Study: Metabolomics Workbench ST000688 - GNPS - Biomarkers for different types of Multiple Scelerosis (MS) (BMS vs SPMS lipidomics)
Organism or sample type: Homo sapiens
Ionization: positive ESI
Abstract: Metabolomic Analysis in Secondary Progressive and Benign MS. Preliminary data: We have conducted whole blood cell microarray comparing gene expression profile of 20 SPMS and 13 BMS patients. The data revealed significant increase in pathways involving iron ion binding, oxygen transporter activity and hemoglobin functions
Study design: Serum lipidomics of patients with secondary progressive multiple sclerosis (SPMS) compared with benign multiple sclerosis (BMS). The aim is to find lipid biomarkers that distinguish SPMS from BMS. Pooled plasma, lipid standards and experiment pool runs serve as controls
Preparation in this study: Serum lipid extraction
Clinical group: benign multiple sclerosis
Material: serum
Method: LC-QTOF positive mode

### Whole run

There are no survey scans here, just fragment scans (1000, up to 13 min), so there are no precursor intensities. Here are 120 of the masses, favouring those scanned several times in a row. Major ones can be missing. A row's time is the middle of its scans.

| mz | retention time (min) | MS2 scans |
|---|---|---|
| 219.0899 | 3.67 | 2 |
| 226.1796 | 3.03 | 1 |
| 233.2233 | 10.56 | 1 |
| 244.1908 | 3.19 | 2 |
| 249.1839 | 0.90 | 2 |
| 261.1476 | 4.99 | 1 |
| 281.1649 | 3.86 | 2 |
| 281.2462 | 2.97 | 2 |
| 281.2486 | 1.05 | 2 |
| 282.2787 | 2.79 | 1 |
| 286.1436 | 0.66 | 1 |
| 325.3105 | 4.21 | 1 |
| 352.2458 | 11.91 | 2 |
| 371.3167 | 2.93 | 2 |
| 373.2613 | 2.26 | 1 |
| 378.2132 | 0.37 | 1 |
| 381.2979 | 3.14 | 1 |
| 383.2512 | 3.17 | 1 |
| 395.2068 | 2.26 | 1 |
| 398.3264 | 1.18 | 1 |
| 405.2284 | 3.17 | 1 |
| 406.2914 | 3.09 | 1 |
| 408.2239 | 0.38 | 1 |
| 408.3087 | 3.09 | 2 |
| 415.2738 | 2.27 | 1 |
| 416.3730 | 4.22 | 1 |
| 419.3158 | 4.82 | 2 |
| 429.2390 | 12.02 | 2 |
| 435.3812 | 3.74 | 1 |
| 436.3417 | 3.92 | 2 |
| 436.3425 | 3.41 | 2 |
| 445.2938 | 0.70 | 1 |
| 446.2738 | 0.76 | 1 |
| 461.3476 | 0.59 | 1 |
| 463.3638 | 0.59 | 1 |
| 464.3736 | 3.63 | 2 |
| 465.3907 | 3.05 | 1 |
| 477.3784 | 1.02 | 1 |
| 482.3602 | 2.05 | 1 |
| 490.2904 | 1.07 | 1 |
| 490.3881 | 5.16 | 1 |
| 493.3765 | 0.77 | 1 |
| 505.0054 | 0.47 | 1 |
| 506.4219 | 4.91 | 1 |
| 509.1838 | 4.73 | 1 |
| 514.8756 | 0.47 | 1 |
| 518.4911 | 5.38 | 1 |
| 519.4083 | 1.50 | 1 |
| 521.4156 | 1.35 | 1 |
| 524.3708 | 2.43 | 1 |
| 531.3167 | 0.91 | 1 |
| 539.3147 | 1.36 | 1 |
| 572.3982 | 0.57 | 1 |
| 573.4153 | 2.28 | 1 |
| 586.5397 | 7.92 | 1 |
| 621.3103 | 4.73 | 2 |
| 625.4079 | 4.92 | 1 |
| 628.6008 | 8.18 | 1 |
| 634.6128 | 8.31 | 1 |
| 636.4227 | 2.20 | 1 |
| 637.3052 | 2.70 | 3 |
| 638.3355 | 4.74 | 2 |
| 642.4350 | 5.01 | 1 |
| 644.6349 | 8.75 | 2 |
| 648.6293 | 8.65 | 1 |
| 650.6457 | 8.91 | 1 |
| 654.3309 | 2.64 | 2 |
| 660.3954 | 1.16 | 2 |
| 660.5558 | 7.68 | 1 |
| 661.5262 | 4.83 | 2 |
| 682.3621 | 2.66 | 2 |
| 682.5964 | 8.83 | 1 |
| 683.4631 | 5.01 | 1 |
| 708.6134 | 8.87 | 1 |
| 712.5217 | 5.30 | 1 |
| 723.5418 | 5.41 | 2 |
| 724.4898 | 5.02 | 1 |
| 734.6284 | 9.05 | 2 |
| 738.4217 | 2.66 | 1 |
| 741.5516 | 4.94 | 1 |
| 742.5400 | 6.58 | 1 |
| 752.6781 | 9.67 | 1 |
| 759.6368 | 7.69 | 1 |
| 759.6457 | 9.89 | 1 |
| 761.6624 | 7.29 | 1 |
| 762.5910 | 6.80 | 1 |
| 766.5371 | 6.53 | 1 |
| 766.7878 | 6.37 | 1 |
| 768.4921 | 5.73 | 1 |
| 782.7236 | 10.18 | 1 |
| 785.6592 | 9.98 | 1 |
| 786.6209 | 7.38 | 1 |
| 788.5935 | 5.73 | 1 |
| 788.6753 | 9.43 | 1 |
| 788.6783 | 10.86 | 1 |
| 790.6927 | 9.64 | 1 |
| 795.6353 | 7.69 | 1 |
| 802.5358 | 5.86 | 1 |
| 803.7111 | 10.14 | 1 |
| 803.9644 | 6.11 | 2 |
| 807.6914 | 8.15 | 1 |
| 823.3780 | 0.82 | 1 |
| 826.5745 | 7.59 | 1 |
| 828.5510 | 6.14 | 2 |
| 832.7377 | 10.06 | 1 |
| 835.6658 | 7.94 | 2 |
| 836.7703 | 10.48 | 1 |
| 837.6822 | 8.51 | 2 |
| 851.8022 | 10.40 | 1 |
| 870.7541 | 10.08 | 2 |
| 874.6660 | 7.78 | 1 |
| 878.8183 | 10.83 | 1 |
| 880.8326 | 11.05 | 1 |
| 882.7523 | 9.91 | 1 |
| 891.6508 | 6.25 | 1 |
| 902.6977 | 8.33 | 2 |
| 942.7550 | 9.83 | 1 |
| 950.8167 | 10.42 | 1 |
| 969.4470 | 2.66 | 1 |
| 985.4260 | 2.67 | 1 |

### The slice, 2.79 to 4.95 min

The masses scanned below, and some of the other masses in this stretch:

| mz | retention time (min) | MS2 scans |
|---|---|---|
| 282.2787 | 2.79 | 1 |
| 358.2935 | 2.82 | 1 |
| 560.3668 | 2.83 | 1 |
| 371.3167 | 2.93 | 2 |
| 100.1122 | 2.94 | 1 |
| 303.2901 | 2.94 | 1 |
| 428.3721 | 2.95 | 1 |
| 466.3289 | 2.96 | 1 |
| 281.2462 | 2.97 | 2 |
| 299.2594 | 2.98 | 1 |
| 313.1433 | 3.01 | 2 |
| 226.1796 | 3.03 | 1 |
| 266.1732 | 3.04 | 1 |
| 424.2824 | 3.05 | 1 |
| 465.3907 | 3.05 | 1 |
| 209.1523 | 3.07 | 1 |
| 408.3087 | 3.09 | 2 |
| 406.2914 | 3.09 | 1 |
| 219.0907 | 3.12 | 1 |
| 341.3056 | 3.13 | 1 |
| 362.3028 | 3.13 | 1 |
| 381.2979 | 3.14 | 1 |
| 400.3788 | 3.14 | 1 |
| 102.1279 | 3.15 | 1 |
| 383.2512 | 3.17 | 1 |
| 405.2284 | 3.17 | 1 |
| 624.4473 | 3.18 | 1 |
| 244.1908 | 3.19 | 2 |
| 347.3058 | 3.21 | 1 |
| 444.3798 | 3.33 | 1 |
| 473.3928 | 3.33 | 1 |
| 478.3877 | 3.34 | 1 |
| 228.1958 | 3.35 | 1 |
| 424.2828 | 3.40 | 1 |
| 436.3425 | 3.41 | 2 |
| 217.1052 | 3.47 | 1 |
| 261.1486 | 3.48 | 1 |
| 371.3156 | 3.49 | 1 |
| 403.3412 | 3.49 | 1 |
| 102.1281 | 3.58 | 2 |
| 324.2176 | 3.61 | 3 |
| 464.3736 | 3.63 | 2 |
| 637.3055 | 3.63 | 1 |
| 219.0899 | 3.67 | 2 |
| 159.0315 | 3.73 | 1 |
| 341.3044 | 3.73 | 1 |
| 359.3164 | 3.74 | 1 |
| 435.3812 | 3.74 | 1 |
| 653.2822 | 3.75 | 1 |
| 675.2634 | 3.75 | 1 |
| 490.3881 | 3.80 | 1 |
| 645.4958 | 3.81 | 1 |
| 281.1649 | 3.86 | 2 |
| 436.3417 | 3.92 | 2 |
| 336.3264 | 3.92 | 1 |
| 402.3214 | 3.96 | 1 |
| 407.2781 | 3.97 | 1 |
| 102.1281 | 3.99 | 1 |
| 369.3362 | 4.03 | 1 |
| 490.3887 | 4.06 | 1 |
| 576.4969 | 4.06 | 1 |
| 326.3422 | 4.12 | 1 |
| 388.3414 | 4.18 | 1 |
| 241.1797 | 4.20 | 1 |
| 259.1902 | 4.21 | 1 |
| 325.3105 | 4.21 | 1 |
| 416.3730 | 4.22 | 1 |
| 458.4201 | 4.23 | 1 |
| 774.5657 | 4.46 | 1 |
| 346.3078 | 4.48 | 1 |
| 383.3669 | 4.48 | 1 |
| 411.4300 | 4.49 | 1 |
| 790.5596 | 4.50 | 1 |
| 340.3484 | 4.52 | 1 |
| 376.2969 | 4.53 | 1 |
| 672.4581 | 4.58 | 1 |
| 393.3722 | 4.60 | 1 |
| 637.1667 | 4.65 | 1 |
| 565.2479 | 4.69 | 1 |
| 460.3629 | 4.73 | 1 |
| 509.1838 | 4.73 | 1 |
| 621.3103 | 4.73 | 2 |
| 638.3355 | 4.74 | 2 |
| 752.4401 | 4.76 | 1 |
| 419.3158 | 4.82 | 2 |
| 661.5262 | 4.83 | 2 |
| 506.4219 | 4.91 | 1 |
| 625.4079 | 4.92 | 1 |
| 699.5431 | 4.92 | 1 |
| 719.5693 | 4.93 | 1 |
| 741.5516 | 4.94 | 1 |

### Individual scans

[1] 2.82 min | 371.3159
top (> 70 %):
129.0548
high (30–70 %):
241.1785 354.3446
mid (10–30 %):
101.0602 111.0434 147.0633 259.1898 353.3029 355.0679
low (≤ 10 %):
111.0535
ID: Fragments with one fitting formula: 129.0548 C6H9O3+, 101.0602 C5H9O2+.

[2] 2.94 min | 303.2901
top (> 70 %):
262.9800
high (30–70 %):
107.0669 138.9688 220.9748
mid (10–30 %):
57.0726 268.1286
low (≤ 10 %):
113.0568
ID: Best ion formula, uncertain: C18H39O3+. This scan alone may not settle the call.

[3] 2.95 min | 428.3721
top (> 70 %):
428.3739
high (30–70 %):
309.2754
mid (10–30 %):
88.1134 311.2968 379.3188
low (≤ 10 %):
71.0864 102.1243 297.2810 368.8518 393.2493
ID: Best ion formula, uncertain: C25H50NO4+. The call may need more than this one scan.

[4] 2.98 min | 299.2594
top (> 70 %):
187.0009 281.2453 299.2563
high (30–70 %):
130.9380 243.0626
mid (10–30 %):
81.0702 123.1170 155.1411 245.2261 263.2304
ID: The ion is C18H35O3+. This scan alone may not settle the call.

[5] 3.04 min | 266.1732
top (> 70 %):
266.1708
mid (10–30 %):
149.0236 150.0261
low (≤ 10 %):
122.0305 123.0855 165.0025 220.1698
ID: The ion is C13H25NNaO3+. Another ion of the same compound would help confirm this.

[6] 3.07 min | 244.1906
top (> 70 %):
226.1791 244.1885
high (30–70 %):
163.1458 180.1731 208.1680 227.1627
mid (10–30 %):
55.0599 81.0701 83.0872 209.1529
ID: Likely formula C13H25NO3 ([M+H]+, ion C13H26NO3+). Class: Fatty Acyls.
Chance of each structure for C13H25NO3 [M+H]+: 13-amino-13-oxotridecanoic acid, NC(=O)CCCCCCCCCCCC(=O)O (in silico) (21%); other (79%)
Annotated peaks: 81.0701: C6H9+; 180.1731: C12H22N+ loss of CH2O2 + H2O; 208.1680: C13H22NO+ loss of 2 H2O; 209.1529: C13H21O2+ loss of H2O + NH3; 226.1791: C13H24NO2+ loss of H2O; 227.1627: C13H23O3+ loss of NH3; 244.1885: C13H26NO3+ precursor

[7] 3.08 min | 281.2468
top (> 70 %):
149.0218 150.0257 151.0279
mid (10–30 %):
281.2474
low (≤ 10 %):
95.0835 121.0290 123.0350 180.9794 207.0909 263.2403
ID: Best ion formula, uncertain: C18H33O2+. This scan alone may not settle the call. Much of the strong signal is not assigned to this ion.

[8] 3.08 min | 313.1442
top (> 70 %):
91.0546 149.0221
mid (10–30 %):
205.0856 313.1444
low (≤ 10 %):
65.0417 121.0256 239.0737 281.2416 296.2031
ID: [M+H]+ of C19H20O4: Benzyl butyl phthalate, CCCCOC(=O)c1ccccc1C(=O)OCc1ccccc1, or an isomer much like it. Class: Benzene and substituted derivatives.
Chance of each structure for C19H20O4 [M+H]+: Benzyl butyl phthalate, CCCCOC(=O)c1ccccc1C(=O)OCc1ccccc1 (41%); other (59%)
Annotated peaks: 91.0546: C7H7+; 149.0221: C8H5O3+; 205.0856: C12H13O3+; 313.1444: C19H21O4+ precursor

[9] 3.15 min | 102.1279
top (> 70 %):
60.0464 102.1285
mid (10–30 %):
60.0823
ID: Best ion formula, uncertain: C6H16N+.

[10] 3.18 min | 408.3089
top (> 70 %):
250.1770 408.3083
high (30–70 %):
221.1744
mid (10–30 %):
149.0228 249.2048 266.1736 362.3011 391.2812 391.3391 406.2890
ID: Losses from the precursor: NH3 to 391.2812, CH2O2 to 362.3011. Tentative formulas, best first: C22H43NNaO4+ 0.09.

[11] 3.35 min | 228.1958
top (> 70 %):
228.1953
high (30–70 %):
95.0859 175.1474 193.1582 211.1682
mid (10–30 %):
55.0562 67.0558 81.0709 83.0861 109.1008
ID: The ion is C13H26NO2+. Class: Fatty Acyls.
Annotated peaks: 83.0861: C6H11+; 95.0859: C7H11+; 109.1008: C8H13+; 175.1474: C13H19+ loss of 2 H2O + NH3; 193.1582: C13H21O+ loss of H2O + NH3; 211.1682: C13H23O2+ loss of NH3; 228.1953: C13H26NO2+ precursor

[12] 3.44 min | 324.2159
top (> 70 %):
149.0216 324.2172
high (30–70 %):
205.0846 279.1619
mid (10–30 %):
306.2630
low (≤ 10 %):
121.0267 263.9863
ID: Best ion formula, uncertain: C18H30NO4+. The call may need more than this one scan. Much of the strong signal is not assigned to this ion.

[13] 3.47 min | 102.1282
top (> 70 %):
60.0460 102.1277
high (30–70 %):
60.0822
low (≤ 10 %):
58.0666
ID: Best ion formula, uncertain: C6H16N+.

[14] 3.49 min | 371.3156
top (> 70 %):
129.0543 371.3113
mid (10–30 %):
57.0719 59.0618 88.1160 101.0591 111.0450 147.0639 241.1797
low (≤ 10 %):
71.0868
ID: Formula C22H42O4, ion [M+H]+. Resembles Di(2-ethylhexyl) adipate (O=C(CCCCC(=O)OCC(CC)CCCC)OCC(CC)CCCC) but not peak for peak; possibly an isomer.
Annotated peaks: 101.0591: C5H9O2+; 111.0450: C6H7O2+; 129.0543: C6H9O3+; 147.0639: C6H11O4+; 241.1797: C14H25O3+; 371.3113: C22H43O4+ precursor

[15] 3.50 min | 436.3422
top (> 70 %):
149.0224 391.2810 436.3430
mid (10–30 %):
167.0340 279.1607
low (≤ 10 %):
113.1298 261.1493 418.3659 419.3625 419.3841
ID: Likely formula C26H42O4 ([M+NH4]+, ion C26H46NO4+). Class: Benzene and substituted derivatives.
Annotated peaks: 149.0224: C8H5O3+; 167.0340: C8H7O4+; 391.2810: C24H39O4+ loss of C2H7N; 436.3430: C26H46NO4+ precursor

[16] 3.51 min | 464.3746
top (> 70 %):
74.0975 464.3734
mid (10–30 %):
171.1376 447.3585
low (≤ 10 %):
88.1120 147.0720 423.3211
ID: Best ion formula, uncertain: C28H50NO4+. This scan alone may not settle the call.

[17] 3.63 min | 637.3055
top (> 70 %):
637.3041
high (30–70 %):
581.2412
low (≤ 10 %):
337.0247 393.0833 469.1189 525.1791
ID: Best ion formula, uncertain: C33H51O8P2+. Another ion of the same compound would help confirm this.
Annotated peaks: 393.0833: C15H23O8P2+; 469.1189: C21H27O8P2+; 525.1791: C25H35O8P2+; 581.2412: C29H43O8P2+ loss of C4H8; 637.3041: C33H51O8P2+ precursor

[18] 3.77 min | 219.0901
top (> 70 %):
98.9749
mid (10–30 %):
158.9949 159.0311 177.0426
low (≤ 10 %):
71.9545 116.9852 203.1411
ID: Likely metal adduct ion.

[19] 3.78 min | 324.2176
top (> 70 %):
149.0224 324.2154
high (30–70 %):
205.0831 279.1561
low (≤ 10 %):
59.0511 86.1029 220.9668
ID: Best ion formula, uncertain: C18H30NO4+. The call may need more than this one scan.
Chance of each structure for C18H26O4 [M+NH4]+: Dipentyl phthalate, CCCCCOC(=O)c1ccccc1C(=O)OCCCCC (21%); other (79%)
Annotated peaks: 149.0224: C8H5O3+; 324.2154: C18H30NO4+ precursor

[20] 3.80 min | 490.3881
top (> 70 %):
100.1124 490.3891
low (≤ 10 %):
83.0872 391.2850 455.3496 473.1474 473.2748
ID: Likely formula C30H51NO4 ([M+H]+, ion C30H52NO4+).
Annotated peaks: 100.1124: C6H14N+; 391.2850: C24H39O4+ loss of C6H13N; 455.3496: C30H47O3+ loss of H2O + NH3; 490.3891: C30H52NO4+ precursor

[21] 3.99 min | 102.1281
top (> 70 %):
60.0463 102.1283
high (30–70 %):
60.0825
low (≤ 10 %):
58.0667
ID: Best ion formula, uncertain: C6H16N+.

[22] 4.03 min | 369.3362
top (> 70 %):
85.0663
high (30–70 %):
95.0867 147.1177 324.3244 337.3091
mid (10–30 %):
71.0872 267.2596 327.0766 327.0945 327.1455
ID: Losses from the precursor: CH4O to 337.3091. Fragments with one fitting formula: 147.1177 C11H15+.

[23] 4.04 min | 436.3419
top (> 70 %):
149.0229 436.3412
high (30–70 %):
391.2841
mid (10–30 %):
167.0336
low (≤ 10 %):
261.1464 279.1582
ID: Likely formula C26H42O4 ([M+NH4]+, ion C26H46NO4+). Class: Benzene and substituted derivatives.
Annotated peaks: 149.0229: C8H5O3+; 167.0336: C8H7O4+; 279.1582: C16H23O4+; 391.2841: C24H39O4+ loss of C2H7N; 436.3412: C26H46NO4+ precursor

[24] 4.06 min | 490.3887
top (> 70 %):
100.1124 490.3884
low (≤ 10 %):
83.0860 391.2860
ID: Likely formula C30H51NO4 ([M+H]+, ion C30H52NO4+).
Annotated peaks: 83.0860: C6H11+; 100.1124: C6H14N+; 490.3884: C30H52NO4+ precursor

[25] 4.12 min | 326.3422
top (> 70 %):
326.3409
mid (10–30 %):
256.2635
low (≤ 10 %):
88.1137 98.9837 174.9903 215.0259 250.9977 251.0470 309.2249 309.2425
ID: Likely formula C21H43NO ([M+H]+, ion C21H44NO+).

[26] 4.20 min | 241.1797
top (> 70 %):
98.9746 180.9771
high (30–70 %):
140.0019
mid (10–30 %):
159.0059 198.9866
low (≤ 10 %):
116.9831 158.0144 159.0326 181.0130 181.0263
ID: The ion is C14H25O3+. Another ion of the same compound would help confirm this. Much of the strong signal is not assigned to this ion.

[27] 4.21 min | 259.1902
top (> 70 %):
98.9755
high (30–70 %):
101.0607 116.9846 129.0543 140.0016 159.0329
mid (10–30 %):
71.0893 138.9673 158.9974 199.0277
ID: Likely formula C14H26O4 ([M+H]+, ion C14H27O4+). Much of the strong signal is not assigned to this ion.

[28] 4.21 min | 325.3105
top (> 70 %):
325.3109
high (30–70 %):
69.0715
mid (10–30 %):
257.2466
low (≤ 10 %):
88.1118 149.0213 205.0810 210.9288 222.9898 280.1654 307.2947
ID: Best ion formula, uncertain: C21H41O2+. This scan alone may not settle the call.

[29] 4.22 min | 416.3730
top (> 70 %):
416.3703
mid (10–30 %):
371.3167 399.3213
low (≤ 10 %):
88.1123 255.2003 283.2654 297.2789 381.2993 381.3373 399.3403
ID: Best ion formula, uncertain: C24H50NO4+.

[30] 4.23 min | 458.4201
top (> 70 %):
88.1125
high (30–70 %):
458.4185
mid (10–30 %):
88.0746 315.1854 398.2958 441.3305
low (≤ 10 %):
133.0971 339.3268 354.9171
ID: Tentative formulas, best first: C27H56NO4+ 0.67. If C27H56NO4+: assigned product ions: 339.3268 C22H43O2+, 88.1125 C5H14N+, 88.0746 C4H10NO+.

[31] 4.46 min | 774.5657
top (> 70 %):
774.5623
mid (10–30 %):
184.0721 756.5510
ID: Likely the lipid PC 34:2;O (C42H80NO9P, [M+H]+).
Annotated peaks: 184.0721: C5H15NO4P+; 756.5510: C42H79NO8P+ loss of H2O; 774.5623: C42H81NO9P+ precursor

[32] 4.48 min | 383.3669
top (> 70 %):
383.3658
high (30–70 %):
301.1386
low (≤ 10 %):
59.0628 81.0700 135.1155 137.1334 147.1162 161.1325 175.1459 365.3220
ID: Best ion formula, uncertain: C28H47+. This scan alone may not settle the call.

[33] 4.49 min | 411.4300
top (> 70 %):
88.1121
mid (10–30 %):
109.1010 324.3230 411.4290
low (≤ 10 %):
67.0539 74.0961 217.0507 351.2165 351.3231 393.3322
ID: Likely formula C26H55N2O ([M]+, ion C26H55N2O+). Class: Fatty Acyls.
Chance of each structure for C26H55N2O [M]+: dimethyl-[3-(octadecanoylamino)propyl]-propylazanium, CCCCCCCCCCCCCCCCCC(=O)NCCC[N+](C)(C)CCC (7%); diethyl-methyl-[3-(octadecanoylamino)propyl]azanium, CCCCCCCCCCCCCCCCCC(=O)NCCC[N+](C)(CC)CC (7%); CCCCCCCCCCCCCCCCCC(=O)NC(CC)[N+](C)(C)CCC (in silico) (5%); diethyl-methyl-[1-(octadecanoylamino)propyl]azanium, CCCCCCCCCCCCCCCCCC(=O)NC(CC)[N+](C)(CC)CC (4%); other (77%)
Annotated peaks: 67.0539: C5H7+; 74.0961: C4H12N+; 88.1121: C5H14N+; 109.1010: C8H13+; 411.4290: C26H55N2O+ precursor

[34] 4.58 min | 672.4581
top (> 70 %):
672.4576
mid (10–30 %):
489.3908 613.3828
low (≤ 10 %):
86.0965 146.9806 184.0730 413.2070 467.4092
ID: Likely formula C34H68NO8P ([M+Na]+, ion C34H68NNaO8P+). Class: Glycerophospholipids.
Annotated peaks: 86.0965: C5H12N+; 146.9806: C2H5NaO4P+; 413.2070: C19H35NaO6P+; 613.3828: C31H59NaO8P+ loss of C3H9N; 672.4576: C34H68NNaO8P+ precursor

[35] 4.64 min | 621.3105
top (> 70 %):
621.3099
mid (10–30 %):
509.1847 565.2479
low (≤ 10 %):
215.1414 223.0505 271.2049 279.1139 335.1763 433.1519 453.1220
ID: Likely formula C33H50O7P2 ([M+H]+, ion C33H51O7P2+). Class: Benzene and substituted derivatives.
Annotated peaks: 215.1414: C15H19O+; 271.2049: C19H27O+; 279.1139: C15H20O3P+; 433.1519: C19H31O7P2+; 453.1220: C21H27O7P2+; 509.1847: C25H35O7P2+; 565.2479: C29H43O7P2+ loss of C4H8; 621.3099: C33H51O7P2+ precursor

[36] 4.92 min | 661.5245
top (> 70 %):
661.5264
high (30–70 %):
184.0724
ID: Likely formula C36H73N2O6P ([M+H]+, ion C36H74N2O6P+). Class: Sphingolipids.
Annotated peaks: 184.0724: C5H15NO4P+; 661.5264: C36H74N2O6P+ precursor

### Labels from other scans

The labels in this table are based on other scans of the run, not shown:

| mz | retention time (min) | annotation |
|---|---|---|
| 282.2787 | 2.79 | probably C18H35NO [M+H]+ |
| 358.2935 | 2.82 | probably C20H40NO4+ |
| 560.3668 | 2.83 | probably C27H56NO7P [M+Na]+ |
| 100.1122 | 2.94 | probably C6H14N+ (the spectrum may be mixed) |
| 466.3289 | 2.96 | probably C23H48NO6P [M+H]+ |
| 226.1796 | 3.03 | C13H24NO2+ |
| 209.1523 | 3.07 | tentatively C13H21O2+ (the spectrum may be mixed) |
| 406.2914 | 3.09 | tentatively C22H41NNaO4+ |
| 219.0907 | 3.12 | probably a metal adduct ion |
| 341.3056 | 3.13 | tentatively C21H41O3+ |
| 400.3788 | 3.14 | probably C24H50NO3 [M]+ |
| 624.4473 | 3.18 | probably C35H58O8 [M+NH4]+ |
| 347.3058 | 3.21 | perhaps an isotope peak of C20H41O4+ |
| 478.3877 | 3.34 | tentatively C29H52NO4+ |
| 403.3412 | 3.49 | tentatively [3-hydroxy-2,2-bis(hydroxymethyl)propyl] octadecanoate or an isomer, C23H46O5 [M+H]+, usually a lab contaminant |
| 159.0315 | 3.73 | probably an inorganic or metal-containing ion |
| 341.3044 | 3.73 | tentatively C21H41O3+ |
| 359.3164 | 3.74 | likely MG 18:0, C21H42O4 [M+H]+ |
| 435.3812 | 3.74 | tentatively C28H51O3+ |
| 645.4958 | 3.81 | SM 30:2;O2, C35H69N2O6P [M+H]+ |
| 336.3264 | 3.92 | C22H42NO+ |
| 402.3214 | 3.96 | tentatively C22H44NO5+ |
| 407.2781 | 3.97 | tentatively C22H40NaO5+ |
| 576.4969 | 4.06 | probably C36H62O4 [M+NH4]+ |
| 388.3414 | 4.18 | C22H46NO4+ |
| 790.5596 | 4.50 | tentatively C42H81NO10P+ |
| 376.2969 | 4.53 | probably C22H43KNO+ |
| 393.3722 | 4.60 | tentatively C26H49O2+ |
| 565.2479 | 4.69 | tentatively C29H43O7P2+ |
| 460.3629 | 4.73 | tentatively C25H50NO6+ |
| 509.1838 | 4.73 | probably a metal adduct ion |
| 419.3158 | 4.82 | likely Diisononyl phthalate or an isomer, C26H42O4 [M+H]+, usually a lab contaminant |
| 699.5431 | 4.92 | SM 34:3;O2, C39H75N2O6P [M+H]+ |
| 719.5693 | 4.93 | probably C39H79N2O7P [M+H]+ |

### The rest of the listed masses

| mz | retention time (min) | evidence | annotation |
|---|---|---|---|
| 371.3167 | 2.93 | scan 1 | unlabelled |
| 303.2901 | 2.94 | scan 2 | tentatively C18H39O3+ |
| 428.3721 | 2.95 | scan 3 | tentatively C25H50NO4+ |
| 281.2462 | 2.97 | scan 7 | tentatively C18H33O2+ (the spectrum may be mixed) |
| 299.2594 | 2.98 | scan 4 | probably C18H35O3+ |
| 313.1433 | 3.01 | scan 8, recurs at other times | Benzyl butyl phthalate or an isomer, C19H20O4 [M+H]+, usually a lab contaminant (perhaps background, or a peak's tail) |
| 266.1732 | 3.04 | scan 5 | probably C13H25NNaO3+ |
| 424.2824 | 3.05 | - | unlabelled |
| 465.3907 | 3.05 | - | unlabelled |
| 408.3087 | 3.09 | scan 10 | unlabelled |
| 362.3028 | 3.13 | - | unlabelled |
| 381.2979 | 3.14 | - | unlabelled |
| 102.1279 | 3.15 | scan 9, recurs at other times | tentatively C6H16N+ (perhaps background, or a peak's tail) |
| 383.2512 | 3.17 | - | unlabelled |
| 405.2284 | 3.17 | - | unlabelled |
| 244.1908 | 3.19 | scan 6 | probably C13H25NO3 [M+H]+ |
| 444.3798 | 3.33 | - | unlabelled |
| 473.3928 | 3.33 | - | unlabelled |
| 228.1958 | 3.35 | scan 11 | C13H26NO2+ |
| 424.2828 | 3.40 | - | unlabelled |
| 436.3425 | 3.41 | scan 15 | probably C26H42O4 [M+NH4]+ |
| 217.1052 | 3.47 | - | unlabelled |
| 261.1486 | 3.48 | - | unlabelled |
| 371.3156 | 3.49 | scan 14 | tentatively Di(2-ethylhexyl) adipate or an isomer, C22H42O4 [M+H]+, usually a lab contaminant |
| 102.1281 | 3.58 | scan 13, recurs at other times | tentatively C6H16N+ (perhaps background, or a peak's tail) |
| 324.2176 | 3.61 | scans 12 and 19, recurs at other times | tentatively C18H30NO4+ (the spectrum may be mixed) (perhaps background, or a peak's tail) |
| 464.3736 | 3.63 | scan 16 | tentatively C28H50NO4+ |
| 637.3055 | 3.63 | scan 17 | tentatively C33H51O8P2+ |
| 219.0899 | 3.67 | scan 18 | probably a metal adduct ion |
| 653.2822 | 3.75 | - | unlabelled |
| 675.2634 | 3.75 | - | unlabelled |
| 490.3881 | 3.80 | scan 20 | probably C30H51NO4 [M+H]+ |
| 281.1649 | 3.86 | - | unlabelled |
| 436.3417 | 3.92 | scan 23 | probably C26H42O4 [M+NH4]+ |
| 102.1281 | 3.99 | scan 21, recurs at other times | tentatively C6H16N+ (perhaps background, or a peak's tail) |
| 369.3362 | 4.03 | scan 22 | unlabelled |
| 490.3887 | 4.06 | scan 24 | probably C30H51NO4 [M+H]+ |
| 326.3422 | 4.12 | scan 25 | probably C21H43NO [M+H]+ |
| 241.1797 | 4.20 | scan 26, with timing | probably [M+H-H2O]+ of the molecule that gives 259.1902 (C14H26O4) |
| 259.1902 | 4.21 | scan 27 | probably C14H26O4 [M+H]+ (the spectrum may be mixed) |
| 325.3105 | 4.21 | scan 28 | tentatively C21H41O2+ |
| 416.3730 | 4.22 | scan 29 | tentatively C24H50NO4+ |
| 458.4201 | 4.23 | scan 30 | unlabelled |
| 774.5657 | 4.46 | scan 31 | likely PC 34:2;O, C42H80NO9P [M+H]+ |
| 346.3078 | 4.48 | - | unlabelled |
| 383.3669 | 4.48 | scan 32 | tentatively C28H47+ |
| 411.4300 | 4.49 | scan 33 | probably C26H55N2O [M]+ |
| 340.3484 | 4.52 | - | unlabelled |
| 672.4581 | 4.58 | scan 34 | probably C34H68NO8P [M+Na]+ |
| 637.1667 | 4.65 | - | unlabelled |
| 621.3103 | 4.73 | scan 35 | probably C33H50O7P2 [M+H]+ |
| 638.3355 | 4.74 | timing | probably [M+NH4]+ of the molecule that gives 621.3103 (C33H50O7P2) |
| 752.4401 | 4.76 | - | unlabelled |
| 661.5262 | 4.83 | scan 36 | probably C36H73N2O6P [M+H]+ |
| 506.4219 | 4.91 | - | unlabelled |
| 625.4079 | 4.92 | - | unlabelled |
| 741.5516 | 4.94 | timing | probably [M+Na]+ of the molecule that gives 719.5693 (C39H79N2O7P) |

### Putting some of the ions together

- At 4.21 min, 2 masses probably come from one molecule, C14H26O4: 259.1902 [M+H]+ and 241.1797 [M+H-H2O]+.
- At 4.73 min, 2 masses probably come from one molecule, C33H50O7P2: 621.3103 [M+H]+ and 638.3355 [M+NH4]+.
- At 4.93 min, 2 masses probably come from one molecule, C39H79N2O7P: 719.5693 [M+H]+ and 741.5516 [M+Na]+.